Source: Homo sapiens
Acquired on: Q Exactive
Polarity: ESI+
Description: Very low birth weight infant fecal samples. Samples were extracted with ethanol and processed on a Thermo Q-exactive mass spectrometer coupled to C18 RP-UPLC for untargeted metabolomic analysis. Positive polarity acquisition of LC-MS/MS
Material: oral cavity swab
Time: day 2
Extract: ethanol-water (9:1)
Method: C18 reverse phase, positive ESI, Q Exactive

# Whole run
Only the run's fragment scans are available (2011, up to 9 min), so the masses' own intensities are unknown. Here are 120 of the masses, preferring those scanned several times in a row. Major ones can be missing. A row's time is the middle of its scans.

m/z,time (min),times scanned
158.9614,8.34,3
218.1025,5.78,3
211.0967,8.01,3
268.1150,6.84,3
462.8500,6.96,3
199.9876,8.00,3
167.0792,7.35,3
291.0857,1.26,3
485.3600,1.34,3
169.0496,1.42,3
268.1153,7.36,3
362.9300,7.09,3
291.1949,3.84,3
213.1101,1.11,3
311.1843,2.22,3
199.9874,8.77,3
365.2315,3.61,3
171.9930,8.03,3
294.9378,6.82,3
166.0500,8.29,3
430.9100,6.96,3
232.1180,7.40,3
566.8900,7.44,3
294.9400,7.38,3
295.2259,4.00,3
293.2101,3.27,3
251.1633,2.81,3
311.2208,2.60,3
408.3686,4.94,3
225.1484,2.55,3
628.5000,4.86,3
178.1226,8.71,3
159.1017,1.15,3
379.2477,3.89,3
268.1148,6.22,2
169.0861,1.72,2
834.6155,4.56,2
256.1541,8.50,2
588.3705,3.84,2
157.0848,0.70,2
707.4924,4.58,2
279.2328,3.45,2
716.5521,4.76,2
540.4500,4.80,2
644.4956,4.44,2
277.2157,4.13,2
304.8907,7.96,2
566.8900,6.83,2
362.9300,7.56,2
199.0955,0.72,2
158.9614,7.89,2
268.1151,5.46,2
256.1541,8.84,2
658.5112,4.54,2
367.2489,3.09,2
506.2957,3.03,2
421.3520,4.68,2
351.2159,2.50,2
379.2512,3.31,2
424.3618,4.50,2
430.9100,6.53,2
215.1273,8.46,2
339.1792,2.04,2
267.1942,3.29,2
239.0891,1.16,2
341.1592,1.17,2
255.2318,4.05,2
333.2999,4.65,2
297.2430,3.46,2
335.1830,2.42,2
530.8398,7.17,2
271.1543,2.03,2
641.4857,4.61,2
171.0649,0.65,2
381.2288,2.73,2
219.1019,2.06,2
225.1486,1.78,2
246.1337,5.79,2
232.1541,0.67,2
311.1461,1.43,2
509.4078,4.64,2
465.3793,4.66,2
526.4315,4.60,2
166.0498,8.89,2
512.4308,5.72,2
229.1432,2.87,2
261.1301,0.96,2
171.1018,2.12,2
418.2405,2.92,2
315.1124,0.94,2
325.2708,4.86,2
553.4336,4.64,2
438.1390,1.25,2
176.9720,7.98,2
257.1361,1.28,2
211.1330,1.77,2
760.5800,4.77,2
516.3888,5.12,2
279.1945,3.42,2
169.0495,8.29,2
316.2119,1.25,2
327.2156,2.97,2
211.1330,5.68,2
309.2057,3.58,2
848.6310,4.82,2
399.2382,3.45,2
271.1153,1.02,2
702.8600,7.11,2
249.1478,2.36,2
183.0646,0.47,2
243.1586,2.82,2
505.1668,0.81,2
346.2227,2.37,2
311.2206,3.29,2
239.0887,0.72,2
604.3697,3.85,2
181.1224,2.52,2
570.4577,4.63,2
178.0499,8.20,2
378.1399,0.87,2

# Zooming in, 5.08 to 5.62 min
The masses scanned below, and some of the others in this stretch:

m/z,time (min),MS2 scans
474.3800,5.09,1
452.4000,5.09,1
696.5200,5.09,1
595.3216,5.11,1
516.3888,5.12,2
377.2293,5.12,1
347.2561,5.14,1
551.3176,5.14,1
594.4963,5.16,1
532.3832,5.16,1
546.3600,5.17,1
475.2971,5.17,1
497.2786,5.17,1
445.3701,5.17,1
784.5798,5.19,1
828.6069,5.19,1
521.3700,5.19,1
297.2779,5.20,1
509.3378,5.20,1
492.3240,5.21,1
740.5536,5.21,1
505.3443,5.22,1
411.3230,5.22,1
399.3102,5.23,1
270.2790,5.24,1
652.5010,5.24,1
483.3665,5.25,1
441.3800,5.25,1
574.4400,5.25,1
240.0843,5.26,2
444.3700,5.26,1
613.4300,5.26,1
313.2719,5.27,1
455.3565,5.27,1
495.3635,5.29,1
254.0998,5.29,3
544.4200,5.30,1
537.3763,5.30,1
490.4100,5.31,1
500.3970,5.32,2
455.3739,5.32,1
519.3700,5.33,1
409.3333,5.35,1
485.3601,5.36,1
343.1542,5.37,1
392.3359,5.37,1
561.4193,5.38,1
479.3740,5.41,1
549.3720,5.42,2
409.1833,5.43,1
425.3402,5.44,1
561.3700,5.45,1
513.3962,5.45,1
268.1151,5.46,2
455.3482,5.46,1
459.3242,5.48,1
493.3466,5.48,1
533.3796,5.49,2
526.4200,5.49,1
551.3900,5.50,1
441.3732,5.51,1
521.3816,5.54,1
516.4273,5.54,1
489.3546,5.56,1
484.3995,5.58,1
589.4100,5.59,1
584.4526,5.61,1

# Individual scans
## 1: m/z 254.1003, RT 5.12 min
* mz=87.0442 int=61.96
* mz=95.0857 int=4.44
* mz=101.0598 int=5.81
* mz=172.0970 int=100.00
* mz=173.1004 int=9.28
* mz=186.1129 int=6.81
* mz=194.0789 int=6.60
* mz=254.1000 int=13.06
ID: Tentatively 2-[acetyl(2-acetyloxyethyl)amino]ethyl acetate, CC(=O)OCCN(CCOC(C)=O)C(C)=O (C10H17NO5, [M+Na]+). (p = 0.63).
Possible structures for C10H17NO5 [M+Na]+ (probability): 2-[acetyl(2-acetyloxyethyl)amino]ethyl acetate, CC(=O)OCCN(CCOC(C)=O)C(C)=O 63% | not listed 37%
Annotated peaks: 87.0442: C4H7O2+ | 95.0857: C7H11+ | 101.0598: C5H9O2+ | 172.0970: C8H14NO3+ (loss of C2H3NaO2) | 186.1129: C9H16NO3+ (loss of CHNaO2) | 194.0789: C8H13NNaO3+ (loss of C2H4O2) | 254.1000: C10H17NNaO5+ precursor

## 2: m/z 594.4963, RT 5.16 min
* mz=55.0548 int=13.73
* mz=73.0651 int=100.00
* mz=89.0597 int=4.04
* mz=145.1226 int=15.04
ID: Best ion formula, uncertain: C32H68NO8+. (p = 0.52).
Possible structures for C32H64O8 [M+NH4]+ (probability): 1,6,11,16,21,26,31,36-octaoxacyclotetracontane, C1CCOCCCCOCCCCOCCCCOCCCCOCCCCOCCCCOCCCCOC1 32% | not listed 68%
Annotated peaks: 55.0548: C4H7+ | 73.0651: C4H9O+ | 145.1226: C8H17O2+

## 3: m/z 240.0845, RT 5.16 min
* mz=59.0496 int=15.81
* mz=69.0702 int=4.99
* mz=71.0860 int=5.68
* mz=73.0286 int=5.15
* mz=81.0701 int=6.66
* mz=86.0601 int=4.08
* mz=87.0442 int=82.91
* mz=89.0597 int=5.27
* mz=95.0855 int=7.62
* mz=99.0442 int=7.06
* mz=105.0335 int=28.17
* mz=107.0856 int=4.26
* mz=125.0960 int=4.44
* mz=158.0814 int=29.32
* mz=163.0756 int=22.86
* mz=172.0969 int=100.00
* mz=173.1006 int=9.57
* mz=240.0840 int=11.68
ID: By mass alone: 89.0597 C4H9O2+, 87.0442 C4H7O2+, 81.0701 C6H9+, 73.0286 C3H5O2+, 71.0860 C5H11+, 59.0496 C3H7O+.

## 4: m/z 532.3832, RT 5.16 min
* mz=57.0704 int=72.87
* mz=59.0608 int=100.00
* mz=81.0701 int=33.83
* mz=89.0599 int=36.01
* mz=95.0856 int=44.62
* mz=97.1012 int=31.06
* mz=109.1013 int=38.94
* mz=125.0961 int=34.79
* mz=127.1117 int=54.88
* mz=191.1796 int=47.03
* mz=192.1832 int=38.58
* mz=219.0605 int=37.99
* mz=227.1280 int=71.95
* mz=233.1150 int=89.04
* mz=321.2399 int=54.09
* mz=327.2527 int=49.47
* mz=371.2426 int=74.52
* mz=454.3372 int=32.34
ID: Best ion formula, uncertain: C28H54NO8+. (p = 0.82).
Annotated peaks: 57.0704: C4H9+ | 81.0701: C6H9+ | 95.0856: C7H11+ | 97.1012: C7H13+ | 109.1013: C8H13+ | 127.1117: C8H15O+ | 191.1796: C14H23+ | 227.1280: C12H19O4+ | 327.2527: C19H35O4+ | 371.2426: C20H35O6+ | 454.3372: C22H48NO8+ (loss of C6H6)

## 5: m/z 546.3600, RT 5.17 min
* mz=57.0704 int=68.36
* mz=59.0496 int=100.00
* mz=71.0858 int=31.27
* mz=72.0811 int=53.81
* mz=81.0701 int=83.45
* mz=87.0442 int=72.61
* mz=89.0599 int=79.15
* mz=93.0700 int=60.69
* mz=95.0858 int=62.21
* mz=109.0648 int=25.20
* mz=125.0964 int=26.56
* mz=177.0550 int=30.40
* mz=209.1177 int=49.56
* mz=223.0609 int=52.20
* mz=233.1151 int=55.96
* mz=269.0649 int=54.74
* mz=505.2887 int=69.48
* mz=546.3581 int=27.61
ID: Best ion formula, uncertain: C28H52NO9+. A better scan would help confirm this. (p = 0.61).
Annotated peaks: 57.0704: C4H9+ | 59.0496: C3H7O+ | 71.0858: C5H11+ | 72.0811: C4H10N+ | 81.0701: C6H9+ | 87.0442: C4H7O2+ | 89.0599: C4H9O2+ | 93.0700: C7H9+ | 95.0858: C7H11+ | 109.0648: C7H9O+ | 177.0550: C10H9O3+ | 209.1177: C12H17O3+ | 223.0609: C11H11O5+ | 269.0649: C12H13O7+ | 546.3581: C28H52NO9+ precursor

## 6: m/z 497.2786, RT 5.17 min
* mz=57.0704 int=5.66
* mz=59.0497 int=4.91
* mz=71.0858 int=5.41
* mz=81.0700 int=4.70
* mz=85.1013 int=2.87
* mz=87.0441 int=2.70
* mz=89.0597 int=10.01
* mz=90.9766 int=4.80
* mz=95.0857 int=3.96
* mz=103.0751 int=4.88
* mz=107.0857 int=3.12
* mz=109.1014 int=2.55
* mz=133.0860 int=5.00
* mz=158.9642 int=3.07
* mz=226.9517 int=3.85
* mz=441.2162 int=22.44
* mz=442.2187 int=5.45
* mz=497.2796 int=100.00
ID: Likely formula C28H43O4P ([M+Na]+, ion C28H43NaO4P+). (p = 0.84). Class: Organic phosphoric acids and derivatives. Another ion of the same compound would help confirm this.
Annotated peaks: 57.0704: C4H9+ | 59.0497: C3H7O+ | 71.0858: C5H11+ | 81.0700: C6H9+ | 85.1013: C6H13+ | 95.0857: C7H11+ | 107.0857: C8H11+ | 109.1014: C8H13+ | 441.2162: C24H35NaO4P+ (loss of C4H8) | 497.2796: C28H43NaO4P+ precursor

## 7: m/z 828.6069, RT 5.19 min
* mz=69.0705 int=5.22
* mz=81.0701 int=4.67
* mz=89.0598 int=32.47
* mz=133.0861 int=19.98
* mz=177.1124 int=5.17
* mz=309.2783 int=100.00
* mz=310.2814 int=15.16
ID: Tentatively CCCCCCCCC=CCCCCCCCC(=O)OCCOCCOCCOCCOCCOCCOCCOCCOCCOCCOCCOCCO or a related isomer (C42H82O14, [M+NH4]+). (p = 0.68).
Annotated peaks: 69.0705: C5H9+ | 81.0701: C6H9+ | 89.0598: C4H9O2+ | 133.0861: C6H13O3+ | 177.1124: C8H17O4+ | 309.2783: C20H37O2+

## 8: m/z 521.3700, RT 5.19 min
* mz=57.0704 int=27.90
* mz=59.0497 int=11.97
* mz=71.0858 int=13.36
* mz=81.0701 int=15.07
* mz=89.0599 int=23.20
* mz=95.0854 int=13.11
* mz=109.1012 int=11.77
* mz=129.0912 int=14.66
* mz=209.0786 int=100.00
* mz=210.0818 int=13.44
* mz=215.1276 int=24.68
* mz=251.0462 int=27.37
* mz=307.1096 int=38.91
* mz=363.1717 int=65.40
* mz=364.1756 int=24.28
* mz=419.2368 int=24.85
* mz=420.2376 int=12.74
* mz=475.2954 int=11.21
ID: By mass alone: 109.1012 C8H13+, 95.0854 C7H11+, 89.0599 C4H9O2+, 81.0701 C6H9+, 71.0858 C5H11+, 59.0497 C3H7O+, 57.0704 C4H9+. Commonly read as 89.0599 (polyethylene glycol unit), though other structures fit.

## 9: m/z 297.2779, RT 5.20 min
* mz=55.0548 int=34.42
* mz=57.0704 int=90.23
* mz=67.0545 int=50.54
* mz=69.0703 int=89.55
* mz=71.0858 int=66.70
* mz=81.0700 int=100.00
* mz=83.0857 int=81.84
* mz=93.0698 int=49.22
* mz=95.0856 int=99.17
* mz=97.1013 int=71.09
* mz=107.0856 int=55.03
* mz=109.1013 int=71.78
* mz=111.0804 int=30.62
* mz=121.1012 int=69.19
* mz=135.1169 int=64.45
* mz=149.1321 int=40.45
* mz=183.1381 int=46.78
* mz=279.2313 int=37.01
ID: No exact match. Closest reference: FA 18:1 ([M+H]+ 283.2632), shifted by +14.0157 (+CH2). (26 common, 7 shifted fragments) So [M+H]+ of C19H36O2. Likely change: one more CH2 (methylated form or homolog). The formula is firmer than the structure.
Annotated peaks: 55.0548: C4H7+ | 57.0704: C4H9+ | 67.0545: C5H7+ | 69.0703: C5H9+ | 71.0858: C5H11+ | 81.0700: C6H9+ | 83.0857: C6H11+ | 93.0698: C7H9+ | 95.0856: C7H11+ | 97.1013: C7H13+ | 107.0856: C8H11+ | 109.1013: C8H13+ | 111.0804: C7H11O+ | 135.1169: C10H15+ | 149.1321: C11H17+

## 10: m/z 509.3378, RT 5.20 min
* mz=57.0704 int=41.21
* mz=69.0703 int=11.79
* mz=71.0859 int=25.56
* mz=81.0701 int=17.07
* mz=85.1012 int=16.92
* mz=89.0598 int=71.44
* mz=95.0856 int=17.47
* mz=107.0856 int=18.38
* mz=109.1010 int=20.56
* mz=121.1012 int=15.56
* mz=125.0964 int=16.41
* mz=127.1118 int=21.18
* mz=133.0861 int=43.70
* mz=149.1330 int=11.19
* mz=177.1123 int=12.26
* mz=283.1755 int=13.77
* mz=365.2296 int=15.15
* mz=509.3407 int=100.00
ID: By mass alone: 149.1330 C11H17+, 109.1010 C8H13+, 107.0856 C8H11+, 95.0856 C7H11+, 89.0598 C4H9O2+, 85.1012 C6H13+, 81.0701 C6H9+, 71.0859 C5H11+, 69.0703 C5H9+, 57.0704 C4H9+. Commonly read as 89.0598 (polyethylene glycol unit), though other structures fit.

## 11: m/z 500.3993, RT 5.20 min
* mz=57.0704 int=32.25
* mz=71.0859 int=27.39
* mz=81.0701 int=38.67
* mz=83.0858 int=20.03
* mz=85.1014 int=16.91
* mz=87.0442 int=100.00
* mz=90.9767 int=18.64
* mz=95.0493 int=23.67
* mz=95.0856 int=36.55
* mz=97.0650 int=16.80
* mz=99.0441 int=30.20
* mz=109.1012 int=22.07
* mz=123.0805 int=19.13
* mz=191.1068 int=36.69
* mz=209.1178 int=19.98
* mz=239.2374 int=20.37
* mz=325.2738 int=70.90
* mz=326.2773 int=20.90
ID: By mass alone: 109.1012 C8H13+, 95.0856 C7H11+, 87.0442 C4H7O2+, 85.1014 C6H13+, 83.0858 C6H11+, 81.0701 C6H9+, 71.0859 C5H11+, 57.0704 C4H9+.

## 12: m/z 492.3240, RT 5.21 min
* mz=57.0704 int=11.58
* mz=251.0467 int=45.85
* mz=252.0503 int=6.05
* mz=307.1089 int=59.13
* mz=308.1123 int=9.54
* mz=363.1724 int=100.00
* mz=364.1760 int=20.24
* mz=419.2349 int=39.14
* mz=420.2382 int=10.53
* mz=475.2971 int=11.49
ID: Elutes with scan 6, and together they fit one molecule, C28H43O4P, as [M+Na]+ there and [M+NH4]+ here. Tentatively bis(2,4-ditert-butylphenyl) hydrogen phosphate, CC(C)(C)c1ccc(OP(=O)(O)Oc2ccc(C(C)(C)C)cc2C(C)(C)C)c(C(C)(C)C)c1 (C28H43O4P, [M+NH4]+). (p = 0.64).
Possible structures for C28H43O4P [M+NH4]+ (probability): bis(2,4-ditert-butylphenyl) hydrogen phosphate, CC(C)(C)c1ccc(OP(=O)(O)Oc2ccc(C(C)(C)C)cc2C(C)(C)C)c(C(C)(C)C)c1 64% | bis(2,6-ditert-butylphenyl) hydrogen phosphate, CC(C)(C)c1cccc(C(C)(C)C)c1OP(=O)(O)Oc1c(C(C)(C)C)cccc1C(C)(C)C 4% | bis(3,5-ditert-butylphenyl) hydrogen phosphate, CC(C)(C)c1cc(OP(=O)(O)Oc2cc(C(C)(C)C)cc(C(C)(C)C)c2)cc(C(C)(C)C)c1 3% | not listed 29%
Annotated peaks: 57.0704: C4H9+ | 251.0467: C12H12O4P+ | 307.1089: C16H20O4P+ | 363.1724: C20H28O4P+ | 419.2349: C24H36O4P+ (loss of C4H11N) | 475.2971: C28H44O4P+ (loss of NH3)

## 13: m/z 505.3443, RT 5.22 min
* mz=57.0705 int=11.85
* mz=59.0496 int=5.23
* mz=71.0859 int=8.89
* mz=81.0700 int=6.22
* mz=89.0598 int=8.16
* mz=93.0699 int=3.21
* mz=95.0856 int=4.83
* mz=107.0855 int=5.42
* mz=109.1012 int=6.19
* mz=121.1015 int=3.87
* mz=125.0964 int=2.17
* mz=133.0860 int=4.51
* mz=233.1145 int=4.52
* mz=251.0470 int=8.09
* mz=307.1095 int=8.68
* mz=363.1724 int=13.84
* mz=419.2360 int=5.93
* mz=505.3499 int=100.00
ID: By mass alone: 109.1012 C8H13+, 107.0855 C8H11+, 95.0856 C7H11+, 93.0699 C7H9+, 89.0598 C4H9O2+, 81.0700 C6H9+, 71.0859 C5H11+, 59.0496 C3H7O+, 57.0705 C4H9+. Commonly read as 89.0598 (polyethylene glycol unit), though other structures fit.

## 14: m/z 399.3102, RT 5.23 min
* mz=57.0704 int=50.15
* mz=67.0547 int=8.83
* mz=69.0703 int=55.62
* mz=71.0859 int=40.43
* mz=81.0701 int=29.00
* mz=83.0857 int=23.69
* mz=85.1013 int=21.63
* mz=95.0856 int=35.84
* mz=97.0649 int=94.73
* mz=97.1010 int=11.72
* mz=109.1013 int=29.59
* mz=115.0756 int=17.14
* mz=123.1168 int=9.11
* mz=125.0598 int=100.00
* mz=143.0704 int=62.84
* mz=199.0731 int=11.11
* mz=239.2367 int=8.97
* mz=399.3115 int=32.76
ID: Best ion formula, uncertain: C23H43O5+. (p = 0.74).
Annotated peaks: 57.0704: C4H9+ | 67.0547: C5H7+ | 69.0703: C5H9+ | 71.0859: C5H11+ | 81.0701: C6H9+ | 83.0857: C6H11+ | 85.1013: C6H13+ | 95.0856: C7H11+ | 97.0649: C6H9O+ | 97.1010: C7H13+ | 109.1013: C8H13+ | 115.0756: C6H11O2+ | 123.1168: C9H15+ | 125.0598: C7H9O2+ | 143.0704: C7H11O3+ | 239.2367: C16H31O+ | 399.3115: C23H43O5+ precursor

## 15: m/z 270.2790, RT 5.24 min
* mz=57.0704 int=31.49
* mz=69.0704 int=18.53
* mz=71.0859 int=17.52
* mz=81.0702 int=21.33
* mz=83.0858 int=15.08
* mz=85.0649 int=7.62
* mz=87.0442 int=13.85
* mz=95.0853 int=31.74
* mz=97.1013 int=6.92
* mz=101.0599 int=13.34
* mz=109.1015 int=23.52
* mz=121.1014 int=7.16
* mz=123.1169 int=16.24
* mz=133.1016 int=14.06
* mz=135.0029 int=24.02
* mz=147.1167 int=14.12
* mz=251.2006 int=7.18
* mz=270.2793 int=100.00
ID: Best ion formula, uncertain: C17H36NO+. (p = 0.81).
Annotated peaks: 57.0704: C4H9+ | 69.0704: C5H9+ | 71.0859: C5H11+ | 81.0702: C6H9+ | 83.0858: C6H11+ | 85.0649: C5H9O+ | 95.0853: C7H11+ | 97.1013: C7H13+ | 109.1015: C8H13+ | 123.1169: C9H15+ | 270.2793: C17H36NO+ precursor

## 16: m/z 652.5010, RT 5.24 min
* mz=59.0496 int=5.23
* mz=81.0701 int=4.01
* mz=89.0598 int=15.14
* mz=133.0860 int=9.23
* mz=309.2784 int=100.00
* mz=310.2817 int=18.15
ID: Tentatively CCCCCCCCC=CCCCCCCCC(=O)OCCOCCOCCOCCOCCOCCOCCOCCO or a related isomer (C34H66O10, [M+NH4]+). (p = 0.59). Class: Fatty Acyls.
Annotated peaks: 59.0496: C3H7O+ | 81.0701: C6H9+ | 309.2784: C20H37O2+

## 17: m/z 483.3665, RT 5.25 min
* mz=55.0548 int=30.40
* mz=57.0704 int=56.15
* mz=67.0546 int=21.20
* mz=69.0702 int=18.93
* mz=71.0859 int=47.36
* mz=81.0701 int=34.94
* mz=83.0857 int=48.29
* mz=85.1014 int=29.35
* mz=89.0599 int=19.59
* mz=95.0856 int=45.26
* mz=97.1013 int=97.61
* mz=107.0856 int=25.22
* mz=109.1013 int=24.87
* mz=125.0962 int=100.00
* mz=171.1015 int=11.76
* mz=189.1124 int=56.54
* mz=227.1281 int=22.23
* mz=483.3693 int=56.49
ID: Candidate ion formulas, none certain: C28H51O6+, score 0.61. Top candidate: [M+H]+ of C28H50O6. Under C28H51O6+: peaks explained: 227.1281 C12H19O4+, 189.1124 C9H17O4+, 171.1015 C9H15O3+, 109.1013 C8H13+, 107.0856 C8H11+, 97.1013 C7H13+, 95.0856 C7H11+, 85.1014 C6H13+, 83.0857 C6H11+, 81.0701 C6H9+, 71.0859 C5H11+, 69.0702 C5H9+, 67.0546 C5H7+, 57.0704 C4H9+, 55.0548 C4H7+.

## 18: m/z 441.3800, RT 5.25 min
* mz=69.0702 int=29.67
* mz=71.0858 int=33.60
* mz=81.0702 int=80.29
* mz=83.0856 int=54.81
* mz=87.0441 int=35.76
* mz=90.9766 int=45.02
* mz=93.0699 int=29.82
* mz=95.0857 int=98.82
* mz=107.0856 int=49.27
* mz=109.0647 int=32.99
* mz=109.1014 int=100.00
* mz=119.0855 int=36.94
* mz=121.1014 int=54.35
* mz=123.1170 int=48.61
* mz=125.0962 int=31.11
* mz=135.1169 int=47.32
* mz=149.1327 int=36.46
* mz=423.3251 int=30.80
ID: By mass alone: 149.1327 C11H17+, 135.1169 C10H15+, 123.1170 C9H15+, 119.0855 C9H11+, 109.1014 C8H13+, 107.0856 C8H11+, 95.0857 C7H11+, 93.0699 C7H9+, 87.0441 C4H7O2+, 83.0856 C6H11+, 81.0702 C6H9+, 71.0858 C5H11+, 69.0702 C5H9+. Candidate ion formulas, none certain: C24H49N4O3+, score 0.17.

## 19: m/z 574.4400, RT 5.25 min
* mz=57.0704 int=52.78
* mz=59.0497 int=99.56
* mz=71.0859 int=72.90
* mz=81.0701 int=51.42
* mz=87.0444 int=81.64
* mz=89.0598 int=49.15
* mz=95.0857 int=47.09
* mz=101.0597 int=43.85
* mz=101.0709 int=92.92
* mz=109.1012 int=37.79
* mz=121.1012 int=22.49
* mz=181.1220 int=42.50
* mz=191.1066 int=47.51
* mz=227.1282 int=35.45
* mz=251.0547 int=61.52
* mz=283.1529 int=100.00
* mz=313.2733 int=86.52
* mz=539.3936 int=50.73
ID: By mass alone: 109.1012 C8H13+, 101.0709 C4H9N2O+, 95.0857 C7H11+, 89.0598 C4H9O2+, 87.0444 C4H7O2+, 81.0701 C6H9+, 71.0859 C5H11+, 59.0497 C3H7O+, 57.0704 C4H9+. Commonly read as 89.0598 (polyethylene glycol unit), though other structures fit.

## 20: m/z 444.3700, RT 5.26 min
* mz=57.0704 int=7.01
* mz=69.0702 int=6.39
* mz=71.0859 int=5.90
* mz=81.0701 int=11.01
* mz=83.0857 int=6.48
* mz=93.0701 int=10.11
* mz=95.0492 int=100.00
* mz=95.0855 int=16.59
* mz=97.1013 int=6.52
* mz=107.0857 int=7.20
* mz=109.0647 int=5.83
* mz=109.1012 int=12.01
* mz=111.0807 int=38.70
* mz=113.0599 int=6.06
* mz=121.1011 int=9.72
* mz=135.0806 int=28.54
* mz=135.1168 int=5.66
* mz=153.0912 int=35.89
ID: Best ion formula, uncertain: C25H50NO5+. (p = 0.69).
Annotated peaks: 57.0704: C4H9+ | 69.0702: C5H9+ | 71.0859: C5H11+ | 81.0701: C6H9+ | 83.0857: C6H11+ | 93.0701: C7H9+ | 95.0492: C6H7O+ | 95.0855: C7H11+ | 97.1013: C7H13+ | 107.0857: C8H11+ | 109.0647: C7H9O+ | 109.1012: C8H13+ | 111.0807: C7H11O+ | 113.0599: C6H9O2+ | 135.1168: C10H15+ | 153.0912: C9H13O2+

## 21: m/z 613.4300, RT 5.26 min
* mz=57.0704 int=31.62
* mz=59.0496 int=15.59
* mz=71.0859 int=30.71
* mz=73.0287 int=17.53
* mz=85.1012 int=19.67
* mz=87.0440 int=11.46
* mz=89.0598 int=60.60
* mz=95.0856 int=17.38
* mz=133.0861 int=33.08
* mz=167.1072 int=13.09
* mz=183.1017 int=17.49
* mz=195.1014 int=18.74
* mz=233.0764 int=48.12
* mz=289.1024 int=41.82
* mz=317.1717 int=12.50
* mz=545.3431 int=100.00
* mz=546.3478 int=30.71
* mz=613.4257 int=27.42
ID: Best ion formula, uncertain: C32H62NaO9+. Another ion of the same compound would help confirm this. (p = 0.73).
Annotated peaks: 57.0704: C4H9+ | 59.0496: C3H7O+ | 71.0859: C5H11+ | 73.0287: C3H5O2+ | 85.1012: C6H13+ | 87.0440: C4H7O2+ | 95.0856: C7H11+ | 167.1072: C10H15O2+ | 183.1017: C10H15O3+ | 195.1014: C11H15O3+ | 613.4257: C32H62NaO9+ precursor

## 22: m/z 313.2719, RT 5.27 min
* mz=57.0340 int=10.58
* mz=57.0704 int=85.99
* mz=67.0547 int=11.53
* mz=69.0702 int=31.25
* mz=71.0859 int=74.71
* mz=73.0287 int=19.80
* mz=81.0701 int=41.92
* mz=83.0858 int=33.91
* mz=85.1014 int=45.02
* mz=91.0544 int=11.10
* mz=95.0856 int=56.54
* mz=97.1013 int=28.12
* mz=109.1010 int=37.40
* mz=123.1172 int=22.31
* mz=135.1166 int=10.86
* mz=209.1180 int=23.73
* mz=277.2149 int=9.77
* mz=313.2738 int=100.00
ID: Best ion formula, uncertain: C19H37O3+. A better scan would help confirm this. (p = 0.83).
Possible structures for C19H36O3 [M+H]+ (probability): CCCCCCCCC1OC1CCCCCCCC(=O)OC 10% | not listed 90%
Annotated peaks: 57.0340: C3H5O+ | 57.0704: C4H9+ | 67.0547: C5H7+ | 69.0702: C5H9+ | 71.0859: C5H11+ | 73.0287: C3H5O2+ | 81.0701: C6H9+ | 83.0858: C6H11+ | 85.1014: C6H13+ | 91.0544: C7H7+ | 95.0856: C7H11+ | 97.1013: C7H13+ | 109.1010: C8H13+ | 123.1172: C9H15+ | 135.1166: C10H15+ | 313.2738: C19H37O3+ precursor

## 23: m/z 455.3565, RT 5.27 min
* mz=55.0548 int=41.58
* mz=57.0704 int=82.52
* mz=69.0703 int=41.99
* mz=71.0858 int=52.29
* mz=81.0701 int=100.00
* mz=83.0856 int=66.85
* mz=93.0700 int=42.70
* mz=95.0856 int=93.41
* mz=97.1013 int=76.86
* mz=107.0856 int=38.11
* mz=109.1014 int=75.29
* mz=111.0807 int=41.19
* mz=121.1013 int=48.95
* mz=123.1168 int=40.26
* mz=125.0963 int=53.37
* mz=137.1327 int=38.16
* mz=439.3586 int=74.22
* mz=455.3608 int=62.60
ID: By mass alone: 137.1327 C10H17+, 123.1168 C9H15+, 109.1014 C8H13+, 107.0856 C8H11+, 97.1013 C7H13+, 95.0856 C7H11+, 93.0700 C7H9+, 83.0856 C6H11+, 81.0701 C6H9+, 71.0858 C5H11+, 69.0703 C5H9+, 57.0704 C4H9+, 55.0548 C4H7+. Candidate ion formulas, none certain: C27H51O3S+, score 0.25.

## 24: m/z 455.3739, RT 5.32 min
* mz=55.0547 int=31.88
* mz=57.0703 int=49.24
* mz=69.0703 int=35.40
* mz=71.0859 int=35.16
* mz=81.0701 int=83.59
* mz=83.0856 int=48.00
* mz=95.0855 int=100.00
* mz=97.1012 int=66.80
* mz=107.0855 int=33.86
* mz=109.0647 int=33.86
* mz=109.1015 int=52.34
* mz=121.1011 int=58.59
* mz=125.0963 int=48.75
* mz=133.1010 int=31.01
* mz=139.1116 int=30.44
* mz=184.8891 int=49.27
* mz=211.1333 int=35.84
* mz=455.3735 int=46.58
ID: The ion is C27H51O5+. (p = 0.93).
Annotated peaks: 55.0547: C4H7+ | 57.0703: C4H9+ | 69.0703: C5H9+ | 71.0859: C5H11+ | 81.0701: C6H9+ | 83.0856: C6H11+ | 95.0855: C7H11+ | 97.1012: C7H13+ | 107.0855: C8H11+ | 109.0647: C7H9O+ | 109.1015: C8H13+ | 133.1010: C10H13+ | 139.1116: C9H15O+ | 211.1333: C12H19O3+ | 455.3735: C27H51O5+ precursor

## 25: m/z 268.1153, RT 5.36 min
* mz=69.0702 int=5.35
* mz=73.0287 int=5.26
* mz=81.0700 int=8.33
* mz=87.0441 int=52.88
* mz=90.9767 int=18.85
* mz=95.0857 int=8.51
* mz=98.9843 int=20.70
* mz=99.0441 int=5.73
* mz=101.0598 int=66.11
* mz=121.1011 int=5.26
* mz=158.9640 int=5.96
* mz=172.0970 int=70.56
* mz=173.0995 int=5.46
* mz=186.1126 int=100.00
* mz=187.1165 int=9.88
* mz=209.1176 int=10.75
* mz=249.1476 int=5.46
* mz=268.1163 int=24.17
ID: Likely formula C11H19NO5 ([M+Na]+, ion C11H19NNaO5+). (p = 0.78). Class: Carboxylic acids and derivatives. Another ion of the same compound would help confirm this.
Annotated peaks: 69.0702: C5H9+ | 73.0287: C3H5O2+ | 81.0700: C6H9+ | 87.0441: C4H7O2+ | 95.0857: C7H11+ | 99.0441: C5H7O2+ | 101.0598: C5H9O2+ | 172.0970: C8H14NO3+ (loss of C3H5NaO2) | 186.1126: C9H16NO3+ (loss of C2H3NaO2) | 268.1163: C11H19NNaO5+ precursor

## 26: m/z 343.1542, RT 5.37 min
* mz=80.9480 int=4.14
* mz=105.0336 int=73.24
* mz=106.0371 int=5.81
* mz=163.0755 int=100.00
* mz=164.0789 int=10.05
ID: Tentatively Di(propylene glycol) dibenzoate, CC(COCC(C)OC(=O)c1ccccc1)OC(=O)c1ccccc1 (C20H22O5, [M+H]+). (p = 0.60).
Possible structures for C20H22O5 [M+H]+ (probability): Di(propylene glycol) dibenzoate, CC(COCC(C)OC(=O)c1ccccc1)OC(=O)c1ccccc1 60% | 2-(2-benzoyloxypropoxy)propyl benzoate, CC(COC(=O)c1ccccc1)OCC(C)OC(=O)c1ccccc1 11% | 3-(3-benzoyloxypropoxy)propyl benzoate, O=C(OCCCOCCCOC(=O)c1ccccc1)c1ccccc1 10% | 2-(1-benzoyloxypropan-2-yloxy)propyl benzoate, CC(COC(=O)c1ccccc1)OC(C)COC(=O)c1ccccc1 9% | not listed 10%
Annotated peaks: 105.0336: C7H5O+ | 163.0755: C10H11O2+

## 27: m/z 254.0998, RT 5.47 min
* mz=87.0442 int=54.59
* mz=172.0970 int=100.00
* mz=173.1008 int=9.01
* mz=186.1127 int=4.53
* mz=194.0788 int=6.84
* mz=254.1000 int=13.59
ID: Tentatively 2-[acetyl(2-acetyloxyethyl)amino]ethyl acetate, CC(=O)OCCN(CCOC(C)=O)C(C)=O (C10H17NO5, [M+Na]+). (p = 0.65).
Possible structures for C10H17NO5 [M+Na]+ (probability): 2-[acetyl(2-acetyloxyethyl)amino]ethyl acetate, CC(=O)OCCN(CCOC(C)=O)C(C)=O 65% | not listed 35%
Annotated peaks: 87.0442: C4H7O2+ | 172.0970: C8H14NO3+ (loss of C2H3NaO2) | 186.1127: C9H16NO3+ (loss of CHNaO2) | 194.0788: C8H13NNaO3+ (loss of C2H4O2) | 254.1000: C10H17NNaO5+ precursor

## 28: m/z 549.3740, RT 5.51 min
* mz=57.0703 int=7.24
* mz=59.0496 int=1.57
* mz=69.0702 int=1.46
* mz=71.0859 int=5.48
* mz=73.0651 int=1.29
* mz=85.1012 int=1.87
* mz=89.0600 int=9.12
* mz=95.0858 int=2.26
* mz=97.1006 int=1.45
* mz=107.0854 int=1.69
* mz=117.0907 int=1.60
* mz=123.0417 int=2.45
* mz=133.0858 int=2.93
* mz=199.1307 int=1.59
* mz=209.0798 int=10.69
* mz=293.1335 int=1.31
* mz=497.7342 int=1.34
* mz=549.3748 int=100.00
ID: Likely formula C30H54O7 ([M+Na]+, ion C30H54NaO7+). Another ion of the same compound would help confirm this. (p = 0.85).
Annotated peaks: 57.0703: C4H9+ | 59.0496: C3H7O+ | 69.0702: C5H9+ | 71.0859: C5H11+ | 73.0651: C4H9O+ | 85.1012: C6H13+ | 95.0858: C7H11+ | 97.1006: C7H13+ | 107.0854: C8H11+ | 117.0907: C6H13O2+ | 123.0417: C5H8NaO2+ | 199.1307: C9H20NaO3+ | 549.3748: C30H54NaO7+ precursor

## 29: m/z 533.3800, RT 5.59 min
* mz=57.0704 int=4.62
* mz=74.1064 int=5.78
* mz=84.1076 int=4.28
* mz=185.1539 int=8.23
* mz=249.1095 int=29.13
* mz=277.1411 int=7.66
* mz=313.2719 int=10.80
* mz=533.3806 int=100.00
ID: Likely formula C30H54O6 ([M+Na]+, ion C30H54NaO6+). A better scan would help confirm this. (p = 0.77).
Annotated peaks: 57.0704: C4H9+ | 185.1539: C11H21O2+ | 249.1095: C12H18NaO4+ | 277.1411: C14H22NaO4+ | 313.2719: C19H37O3+ | 533.3806: C30H54NaO6+ precursor

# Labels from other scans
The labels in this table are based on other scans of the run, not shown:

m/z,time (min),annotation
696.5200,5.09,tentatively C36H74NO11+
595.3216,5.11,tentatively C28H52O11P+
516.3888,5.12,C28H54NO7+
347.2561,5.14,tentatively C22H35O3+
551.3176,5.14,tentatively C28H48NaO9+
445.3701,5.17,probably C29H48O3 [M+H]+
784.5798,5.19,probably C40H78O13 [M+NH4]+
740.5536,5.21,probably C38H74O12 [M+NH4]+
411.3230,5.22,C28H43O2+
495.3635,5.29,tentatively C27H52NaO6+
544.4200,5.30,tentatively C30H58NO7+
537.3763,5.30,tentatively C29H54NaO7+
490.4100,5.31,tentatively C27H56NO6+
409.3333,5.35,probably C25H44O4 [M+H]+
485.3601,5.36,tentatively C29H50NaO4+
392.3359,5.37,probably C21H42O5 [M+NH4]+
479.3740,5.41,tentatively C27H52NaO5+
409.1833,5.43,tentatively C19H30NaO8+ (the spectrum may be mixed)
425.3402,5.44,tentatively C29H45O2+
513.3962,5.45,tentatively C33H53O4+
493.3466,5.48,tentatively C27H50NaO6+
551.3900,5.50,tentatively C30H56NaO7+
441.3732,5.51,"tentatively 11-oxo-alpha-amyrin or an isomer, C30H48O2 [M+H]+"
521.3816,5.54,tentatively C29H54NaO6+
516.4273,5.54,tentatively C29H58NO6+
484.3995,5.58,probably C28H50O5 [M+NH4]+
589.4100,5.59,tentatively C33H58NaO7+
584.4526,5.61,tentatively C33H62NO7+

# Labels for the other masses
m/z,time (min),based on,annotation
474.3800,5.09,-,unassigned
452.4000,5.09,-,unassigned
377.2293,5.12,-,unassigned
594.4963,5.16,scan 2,tentatively C32H68NO8+
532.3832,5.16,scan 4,tentatively C28H54NO8+
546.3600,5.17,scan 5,tentatively C28H52NO9+
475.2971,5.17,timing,"probably [M+H]+ of the molecule that gives 492.3240 (C28H43O4P), usually a lab contaminant"
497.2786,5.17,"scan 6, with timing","probably [M+Na]+ of the molecule that gives 492.3240 (C28H43O4P), usually a lab contaminant"
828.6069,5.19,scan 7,"tentatively CCCCCCCCC=CCCCCCCCC(=O)OCCOCCOCCOCCOCCOCCOCCOCCOCCOCCOCCOCCO or an isomer, C42H82O14 [M+NH4]+, usually a lab contaminant"
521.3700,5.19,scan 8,unassigned
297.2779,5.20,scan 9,probably C19H36O2 [M+H]+
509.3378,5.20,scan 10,unassigned
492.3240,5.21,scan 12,"tentatively bis(2,4-ditert-butylphenyl) hydrogen phosphate, C28H43O4P [M+NH4]+, usually a lab contaminant"
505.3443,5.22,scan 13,unassigned
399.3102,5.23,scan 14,tentatively C23H43O5+
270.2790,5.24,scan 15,tentatively C17H36NO+
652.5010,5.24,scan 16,"tentatively CCCCCCCCC=CCCCCCCCC(=O)OCCOCCOCCOCCOCCOCCOCCOCCO or an isomer, C34H66O10 [M+NH4]+, usually a lab contaminant"
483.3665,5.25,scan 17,unassigned
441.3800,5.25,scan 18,unassigned
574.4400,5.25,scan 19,unassigned
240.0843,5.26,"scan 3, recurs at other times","unassigned (perhaps background, or a peak's tail)"
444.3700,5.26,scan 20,tentatively C25H50NO5+
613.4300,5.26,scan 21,tentatively C32H62NaO9+
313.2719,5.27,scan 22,tentatively C19H37O3+
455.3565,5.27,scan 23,unassigned
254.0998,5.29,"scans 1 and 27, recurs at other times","tentatively 2-[acetyl(2-acetyloxyethyl)amino]ethyl acetate, C10H17NO5 [M+Na]+, usually a lab contaminant (perhaps background, or a peak's tail)"
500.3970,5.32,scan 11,unassigned
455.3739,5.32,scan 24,C27H51O5+
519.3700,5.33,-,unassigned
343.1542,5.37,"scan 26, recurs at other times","tentatively Di(propylene glycol) dibenzoate, C20H22O5 [M+H]+, usually a lab contaminant (perhaps background, or a peak's tail)"
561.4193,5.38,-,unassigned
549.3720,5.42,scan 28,probably C30H54O7 [M+Na]+
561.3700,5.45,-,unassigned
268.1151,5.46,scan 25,probably C11H19NO5 [M+Na]+
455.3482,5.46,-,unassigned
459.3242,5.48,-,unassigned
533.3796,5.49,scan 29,probably C30H54O6 [M+Na]+
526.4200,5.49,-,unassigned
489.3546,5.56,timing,probably [M+Na]+ of the molecule that gives 484.3995 (C28H50O5)

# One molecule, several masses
- At 5.21 min, 3 masses probably come from one molecule, tentatively bis(2,4-ditert-butylphenyl) hydrogen phosphate (C28H43O4P), usually a lab contaminant: 492.3240 [M+NH4]+, 475.2971 [M+H]+ and 497.2786 [M+Na]+.
- At 5.58 min, 2 masses probably come from one molecule, C28H50O5: 484.3995 [M+NH4]+ and 489.3546 [M+Na]+.